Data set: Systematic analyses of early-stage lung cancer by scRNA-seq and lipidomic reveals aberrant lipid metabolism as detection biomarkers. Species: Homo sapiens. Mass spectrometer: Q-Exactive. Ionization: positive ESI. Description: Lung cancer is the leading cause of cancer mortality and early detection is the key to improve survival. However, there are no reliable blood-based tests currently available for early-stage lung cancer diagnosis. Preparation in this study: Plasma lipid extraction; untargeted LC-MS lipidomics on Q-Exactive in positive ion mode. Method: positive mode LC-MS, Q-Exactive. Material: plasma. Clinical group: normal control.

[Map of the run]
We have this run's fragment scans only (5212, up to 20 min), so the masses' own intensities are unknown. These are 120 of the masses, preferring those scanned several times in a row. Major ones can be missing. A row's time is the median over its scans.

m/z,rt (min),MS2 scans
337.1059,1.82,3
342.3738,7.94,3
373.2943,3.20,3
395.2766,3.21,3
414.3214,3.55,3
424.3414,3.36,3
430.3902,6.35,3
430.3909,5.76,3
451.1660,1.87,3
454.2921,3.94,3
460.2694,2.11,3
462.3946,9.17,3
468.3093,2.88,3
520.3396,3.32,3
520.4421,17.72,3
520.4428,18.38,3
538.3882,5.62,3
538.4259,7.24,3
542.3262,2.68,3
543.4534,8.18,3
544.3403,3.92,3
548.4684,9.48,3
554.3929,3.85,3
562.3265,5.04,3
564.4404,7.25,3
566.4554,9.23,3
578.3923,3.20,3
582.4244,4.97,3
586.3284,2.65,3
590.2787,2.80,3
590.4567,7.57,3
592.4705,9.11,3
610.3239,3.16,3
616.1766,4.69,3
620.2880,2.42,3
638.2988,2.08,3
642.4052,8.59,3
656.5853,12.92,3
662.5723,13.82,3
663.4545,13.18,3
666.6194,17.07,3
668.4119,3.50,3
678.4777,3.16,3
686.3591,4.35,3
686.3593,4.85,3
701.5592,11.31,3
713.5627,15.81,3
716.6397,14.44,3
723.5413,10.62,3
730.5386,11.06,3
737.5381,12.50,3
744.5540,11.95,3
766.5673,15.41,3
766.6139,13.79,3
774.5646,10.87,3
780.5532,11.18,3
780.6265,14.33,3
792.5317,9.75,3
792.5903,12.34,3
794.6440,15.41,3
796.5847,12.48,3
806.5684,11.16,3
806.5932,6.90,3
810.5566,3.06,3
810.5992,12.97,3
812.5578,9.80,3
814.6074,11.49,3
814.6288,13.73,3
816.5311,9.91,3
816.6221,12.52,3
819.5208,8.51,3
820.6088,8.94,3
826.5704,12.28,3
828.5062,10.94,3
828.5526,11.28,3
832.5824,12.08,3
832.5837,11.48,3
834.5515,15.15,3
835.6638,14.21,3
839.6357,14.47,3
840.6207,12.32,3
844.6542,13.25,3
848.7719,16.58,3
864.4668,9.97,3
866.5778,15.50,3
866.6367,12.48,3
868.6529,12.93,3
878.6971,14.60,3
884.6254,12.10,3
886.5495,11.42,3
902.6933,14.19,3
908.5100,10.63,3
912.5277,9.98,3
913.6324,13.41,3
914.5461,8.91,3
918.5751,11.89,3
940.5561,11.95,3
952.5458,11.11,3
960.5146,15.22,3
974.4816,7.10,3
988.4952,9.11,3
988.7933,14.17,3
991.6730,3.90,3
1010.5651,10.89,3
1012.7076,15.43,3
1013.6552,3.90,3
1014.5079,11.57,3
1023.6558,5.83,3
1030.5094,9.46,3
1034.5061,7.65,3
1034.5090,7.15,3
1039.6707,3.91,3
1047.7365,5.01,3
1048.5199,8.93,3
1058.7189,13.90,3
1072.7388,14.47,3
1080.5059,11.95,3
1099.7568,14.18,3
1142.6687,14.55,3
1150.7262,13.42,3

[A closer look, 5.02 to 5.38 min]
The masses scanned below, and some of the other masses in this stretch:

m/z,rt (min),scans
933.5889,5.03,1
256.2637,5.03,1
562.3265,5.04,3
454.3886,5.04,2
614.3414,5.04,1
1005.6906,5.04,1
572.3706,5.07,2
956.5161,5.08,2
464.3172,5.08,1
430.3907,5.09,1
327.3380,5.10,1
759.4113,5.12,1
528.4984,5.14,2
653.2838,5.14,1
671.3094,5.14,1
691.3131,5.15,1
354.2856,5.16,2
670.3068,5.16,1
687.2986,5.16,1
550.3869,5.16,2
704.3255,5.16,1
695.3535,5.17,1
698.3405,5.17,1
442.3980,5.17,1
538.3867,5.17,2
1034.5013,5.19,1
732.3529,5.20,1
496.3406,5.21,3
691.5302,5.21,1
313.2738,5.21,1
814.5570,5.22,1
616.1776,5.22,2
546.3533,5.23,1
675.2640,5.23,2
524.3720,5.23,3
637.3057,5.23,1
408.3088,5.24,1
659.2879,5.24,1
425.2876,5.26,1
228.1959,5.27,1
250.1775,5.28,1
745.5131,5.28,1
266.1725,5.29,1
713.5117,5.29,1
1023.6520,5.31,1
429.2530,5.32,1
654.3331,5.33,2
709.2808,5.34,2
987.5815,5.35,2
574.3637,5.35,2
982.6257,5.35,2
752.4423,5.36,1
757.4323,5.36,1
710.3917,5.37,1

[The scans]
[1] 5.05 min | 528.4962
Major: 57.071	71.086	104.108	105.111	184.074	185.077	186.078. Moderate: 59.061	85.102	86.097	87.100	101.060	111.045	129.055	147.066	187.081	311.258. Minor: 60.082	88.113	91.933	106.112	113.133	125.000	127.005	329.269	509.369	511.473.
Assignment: Precursor loses NH3 to 511.473. Fragments with one fitting formula: 104.108 C5H14NO+, 86.097 C5H12N+, 85.102 C6H13+, 71.086 C5H11+, 57.071 C4H9+. Commonly read as 104.108 (choline), though other structures fit. No confident formula. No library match.

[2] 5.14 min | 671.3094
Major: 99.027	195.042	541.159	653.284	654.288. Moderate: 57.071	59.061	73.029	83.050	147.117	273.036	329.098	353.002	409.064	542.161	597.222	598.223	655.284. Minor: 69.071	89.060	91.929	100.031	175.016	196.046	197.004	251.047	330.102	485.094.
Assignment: Precursor loses NH3 to 654.288. Fragments with one fitting formula: 89.060 C4H9O2+, 73.029 C3H5O2+, 69.071 C5H9+, 59.061 C2H7N2+, 57.071 C4H9+. No confident formula. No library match.

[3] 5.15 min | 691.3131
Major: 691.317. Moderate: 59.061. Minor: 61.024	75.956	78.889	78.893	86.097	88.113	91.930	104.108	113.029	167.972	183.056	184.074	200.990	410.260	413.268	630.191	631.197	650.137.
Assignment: Fragments with one fitting formula: 104.108 C5H14NO+, 88.113 C5H14N+, 86.097 C5H12N+, 59.061 C2H7N2+. Commonly read as 104.108 (choline), though other structures fit. No confident formula. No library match.

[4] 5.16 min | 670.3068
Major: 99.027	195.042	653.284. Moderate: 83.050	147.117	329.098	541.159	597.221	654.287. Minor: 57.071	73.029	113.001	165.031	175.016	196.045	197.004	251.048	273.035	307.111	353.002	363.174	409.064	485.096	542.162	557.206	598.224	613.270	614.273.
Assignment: Precursor loses NH3 to 653.284. Fragments with one fitting formula: 57.071 C4H9+. No confident formula. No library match.

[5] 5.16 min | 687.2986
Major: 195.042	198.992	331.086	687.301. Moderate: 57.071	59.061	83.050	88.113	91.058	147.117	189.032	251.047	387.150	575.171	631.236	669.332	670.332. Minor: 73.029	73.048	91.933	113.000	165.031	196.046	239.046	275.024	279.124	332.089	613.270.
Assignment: Precursor loses C4H8 to 631.236. Fragments with one fitting formula: 147.117 C11H15+, 88.113 C5H14N+, 73.029 C3H5O2+, 59.061 C2H7N2+, 57.071 C4H9+. No confident formula. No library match.

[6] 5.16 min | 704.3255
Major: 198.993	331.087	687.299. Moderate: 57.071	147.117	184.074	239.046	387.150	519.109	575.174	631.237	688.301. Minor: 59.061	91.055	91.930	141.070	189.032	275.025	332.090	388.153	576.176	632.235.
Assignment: Precursor loses NH3 to 687.299. Candidate ion formulas, none certain: C38H44F2N5O6+ 0.84. Under C38H44F2N5O6+: peaks explained: 687.299 C38H41F2N4O6+, 631.237 C34H33F2N4O6+. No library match.

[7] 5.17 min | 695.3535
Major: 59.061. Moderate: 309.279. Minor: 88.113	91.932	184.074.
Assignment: Fragments with one fitting formula: 88.113 C5H14N+, 59.061 C2H7N2+. No confident formula. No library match.

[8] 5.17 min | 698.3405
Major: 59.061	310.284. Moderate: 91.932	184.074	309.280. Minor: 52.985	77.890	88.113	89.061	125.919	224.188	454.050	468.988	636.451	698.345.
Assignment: Fragments with one fitting formula: 89.061 C4H9O2+, 88.113 C5H14N+, 59.061 C2H7N2+. No confident formula. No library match.

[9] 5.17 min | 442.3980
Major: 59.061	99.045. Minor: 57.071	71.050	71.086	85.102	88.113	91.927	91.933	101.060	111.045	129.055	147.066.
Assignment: Best ion formula, uncertain: C27H53O4+. The selected precursor is its M+1 isotope peak.

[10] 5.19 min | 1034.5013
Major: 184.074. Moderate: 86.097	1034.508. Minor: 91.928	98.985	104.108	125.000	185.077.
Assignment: Fragments with one fitting formula: 104.108 C5H14NO+, 86.097 C5H12N+. No confident formula. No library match.

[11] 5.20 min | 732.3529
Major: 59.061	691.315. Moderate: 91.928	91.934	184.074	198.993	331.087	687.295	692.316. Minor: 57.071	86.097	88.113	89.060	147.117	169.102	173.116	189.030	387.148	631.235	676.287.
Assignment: Precursor loses C2H7N to 687.295. Fragments with one fitting formula: 147.117 C11H15+, 89.060 C4H9O2+, 88.113 C5H14N+, 59.061 C2H7N2+, 57.071 C4H9+. No confident formula. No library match.

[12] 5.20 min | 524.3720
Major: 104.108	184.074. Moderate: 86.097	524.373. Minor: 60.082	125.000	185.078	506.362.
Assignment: Fragments: 506.362 C26H53NO6P+, 125.000 C2H6O4P+, 104.108 C5H14NO+, 86.097 C5H12N+, 60.082 C3H10N+. Lipid: LPC 18:0 (C26H54NO7P, [M+H]+).

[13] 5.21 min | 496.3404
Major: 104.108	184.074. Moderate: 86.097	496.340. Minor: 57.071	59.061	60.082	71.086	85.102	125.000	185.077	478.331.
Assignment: Fragment formulas: 104.108 C5H14NO+, 86.097 C5H12N+. lysophosphatidylcholine; LPC 16:0; C24H50NO7P; [M+H]+.

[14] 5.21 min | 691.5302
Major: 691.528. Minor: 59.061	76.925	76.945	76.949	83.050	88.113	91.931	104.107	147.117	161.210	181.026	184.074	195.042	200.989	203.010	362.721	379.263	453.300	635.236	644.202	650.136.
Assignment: Fragments with one fitting formula: 104.107 C5H14NO+, 88.113 C5H14N+, 59.061 C2H7N2+. Commonly read as 104.107 (choline), though other structures fit. No confident formula. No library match.

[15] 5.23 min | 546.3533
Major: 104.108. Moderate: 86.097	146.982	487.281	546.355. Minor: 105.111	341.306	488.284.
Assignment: Precursor loses C3H9N to 487.281. Fragment formulas: 487.281 C23H45NaO7P+, 146.982 C2H5NaO4P+, 104.108 C5H14NO+. C26H54NNaO7P+; most likely C26H54NO7P as [M+Na]+. No structure assigned. Class: Glycerophospholipids.

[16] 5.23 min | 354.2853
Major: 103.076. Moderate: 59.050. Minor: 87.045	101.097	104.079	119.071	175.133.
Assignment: Peaks explained: 103.076 C5H11O2+, 87.045 C4H7O2+, 59.050 C3H7O+. C17H40NO6+; most likely C17H36O6 as [M+NH4]+. No structure assigned. Class: Organooxygen compounds.
Possible structures for C17H36O6 [M+NH4]+ (probability): CCCCOCCOCCOCOCCOCCOCCCC: 0.42 | none of these: 0.58

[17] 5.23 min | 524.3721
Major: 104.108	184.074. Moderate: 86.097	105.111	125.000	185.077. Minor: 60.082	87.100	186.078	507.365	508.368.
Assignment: lysophosphatidylcholine; LPC 18:0; C26H54NO7P; [M+H]+.

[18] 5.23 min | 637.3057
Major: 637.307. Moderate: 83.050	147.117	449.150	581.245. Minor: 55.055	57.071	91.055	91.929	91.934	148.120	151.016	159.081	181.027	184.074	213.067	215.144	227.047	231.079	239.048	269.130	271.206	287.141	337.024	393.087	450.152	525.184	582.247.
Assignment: Precursor loses C4H8 to 581.245. Best ion formula, uncertain: C33H51O8P2+.

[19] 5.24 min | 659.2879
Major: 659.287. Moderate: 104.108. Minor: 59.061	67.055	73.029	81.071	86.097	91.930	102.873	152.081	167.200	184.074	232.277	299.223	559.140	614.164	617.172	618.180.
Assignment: Fragments with one fitting formula: 104.108 C5H14NO+, 86.097 C5H12N+, 81.071 C6H9+, 73.029 C3H5O2+, 59.061 C2H7N2+. Commonly read as 104.108 (choline), though other structures fit. No confident formula. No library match.

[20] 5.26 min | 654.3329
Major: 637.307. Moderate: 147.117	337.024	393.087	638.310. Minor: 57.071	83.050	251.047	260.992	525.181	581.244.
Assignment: Precursor loses NH3 to 637.307. Assigned ions: 637.307 C33H51O8P2+, 581.244 C29H43O8P2+, 393.087 C15H23O8P2+, 147.117 C11H15+, 83.050 C5H7O+, 57.071 C4H9+. Tentatively CC(C)(C)c1ccc(OP2(=O)OCC3(CO2)COP(=O)(Oc2ccc(C(C)(C)C)cc2C(C)(C)C)OC3)c(C(C)(C)C)c1 (C33H50O8P2, [M+NH4]+).
Possible structures for C33H50O8P2 [M+NH4]+ (probability): CC(C)(C)c1ccc(OP2(=O)OCC3(CO2)COP(=O)(Oc2ccc(C(C)(C)C)cc2C(C)(C)C)OC3)c(C(C)(C)C)c1: 0.63 | none of these: 0.37

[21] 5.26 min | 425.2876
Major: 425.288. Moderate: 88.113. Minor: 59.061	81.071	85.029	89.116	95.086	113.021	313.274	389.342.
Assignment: Fragments with one fitting formula: 88.113 C5H14N+, 59.061 C2H7N2+. No confident formula. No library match.

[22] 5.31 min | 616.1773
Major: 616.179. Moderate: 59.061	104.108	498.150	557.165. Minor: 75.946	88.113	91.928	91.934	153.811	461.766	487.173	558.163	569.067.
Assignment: Fragments with one fitting formula: 104.108 C5H14NO+, 88.113 C5H14N+, 59.061 C2H7N2+. Commonly read as 104.108 (choline), though other structures fit. No confident formula. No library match.

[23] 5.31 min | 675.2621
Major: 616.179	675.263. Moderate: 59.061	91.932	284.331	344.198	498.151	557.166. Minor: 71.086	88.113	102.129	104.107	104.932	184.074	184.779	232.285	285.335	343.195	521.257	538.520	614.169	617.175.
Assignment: Best ion formula, uncertain: C33H50KO8P2+. This ion alone may not settle the call.

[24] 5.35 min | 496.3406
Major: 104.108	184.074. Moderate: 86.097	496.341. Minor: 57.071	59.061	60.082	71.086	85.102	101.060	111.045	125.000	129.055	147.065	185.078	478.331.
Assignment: Fragments: 104.108 C5H14NO+, 86.097 C5H12N+. LPC 16:0, C24H50NO7P, [M+H]+; lysophosphatidylcholine by its class-specific fragments.

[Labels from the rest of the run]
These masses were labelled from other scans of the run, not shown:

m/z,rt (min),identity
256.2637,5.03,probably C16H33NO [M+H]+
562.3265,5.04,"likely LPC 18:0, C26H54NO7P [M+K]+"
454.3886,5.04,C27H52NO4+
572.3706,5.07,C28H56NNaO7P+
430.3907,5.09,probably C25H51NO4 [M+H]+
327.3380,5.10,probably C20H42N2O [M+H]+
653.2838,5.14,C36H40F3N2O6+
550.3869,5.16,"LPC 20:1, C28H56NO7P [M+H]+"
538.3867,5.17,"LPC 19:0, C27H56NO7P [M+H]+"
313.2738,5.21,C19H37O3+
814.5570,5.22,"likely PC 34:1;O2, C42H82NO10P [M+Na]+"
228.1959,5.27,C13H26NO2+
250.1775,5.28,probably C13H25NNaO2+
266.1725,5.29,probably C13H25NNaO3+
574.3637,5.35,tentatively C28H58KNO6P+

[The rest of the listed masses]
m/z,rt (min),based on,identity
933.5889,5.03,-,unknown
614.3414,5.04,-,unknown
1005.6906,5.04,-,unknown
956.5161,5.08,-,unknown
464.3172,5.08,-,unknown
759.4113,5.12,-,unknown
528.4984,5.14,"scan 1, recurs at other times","unknown (perhaps background, or a peak's tail)"
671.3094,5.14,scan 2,unknown
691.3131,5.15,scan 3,unknown
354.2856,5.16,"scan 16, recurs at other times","probably C17H36O6 [M+NH4]+ (perhaps background, or a peak's tail)"
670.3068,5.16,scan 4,unknown
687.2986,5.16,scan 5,unknown
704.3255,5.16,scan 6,unknown
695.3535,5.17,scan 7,unknown
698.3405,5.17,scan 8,unknown
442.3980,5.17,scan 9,perhaps an isotope peak of C27H53O4+
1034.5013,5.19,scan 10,unknown
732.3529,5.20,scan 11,unknown
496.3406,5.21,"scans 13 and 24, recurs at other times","LPC 16:0, C24H50NO7P [M+H]+ (perhaps background, or a peak's tail)"
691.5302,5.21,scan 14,unknown
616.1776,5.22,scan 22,unknown
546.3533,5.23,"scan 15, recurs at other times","probably C26H54NO7P [M+Na]+ (perhaps background, or a peak's tail)"
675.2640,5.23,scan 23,tentatively C33H50KO8P2+
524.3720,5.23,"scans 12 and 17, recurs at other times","LPC 18:0, C26H54NO7P [M+H]+ (perhaps background, or a peak's tail)"
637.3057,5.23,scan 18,tentatively C33H51O8P2+
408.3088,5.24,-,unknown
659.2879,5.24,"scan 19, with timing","probably [M+Na]+ of the molecule that gives 654.3331 (C33H50O8P2), usually a lab contaminant"
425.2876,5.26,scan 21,unknown
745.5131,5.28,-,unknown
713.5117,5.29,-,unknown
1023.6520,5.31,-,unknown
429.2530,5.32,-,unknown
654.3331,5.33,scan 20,"tentatively CC(C)(C)c1ccc(OP2(=O)OCC3(CO2)COP(=O)(Oc2ccc(C(C)(C)C)cc2C(C)(C)C)OC3)c(C(C)(C)C)c1, C33H50O8P2 [M+NH4]+, usually a lab contaminant"
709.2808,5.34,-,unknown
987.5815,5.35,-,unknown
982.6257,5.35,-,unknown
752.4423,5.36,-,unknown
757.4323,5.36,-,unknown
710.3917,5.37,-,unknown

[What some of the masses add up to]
- At 5.33 min, 2 masses probably come from one molecule, tentatively CC(C)(C)c1ccc(OP2(=O)OCC3(CO2)COP(=O)(Oc2ccc(C(C)(C)C)cc2C(C)(C)C)OC3)c(C(C)(C)C)c1 (C33H50O8P2), usually a lab contaminant: 654.3331 [M+NH4]+ and 659.2879 [M+Na]+.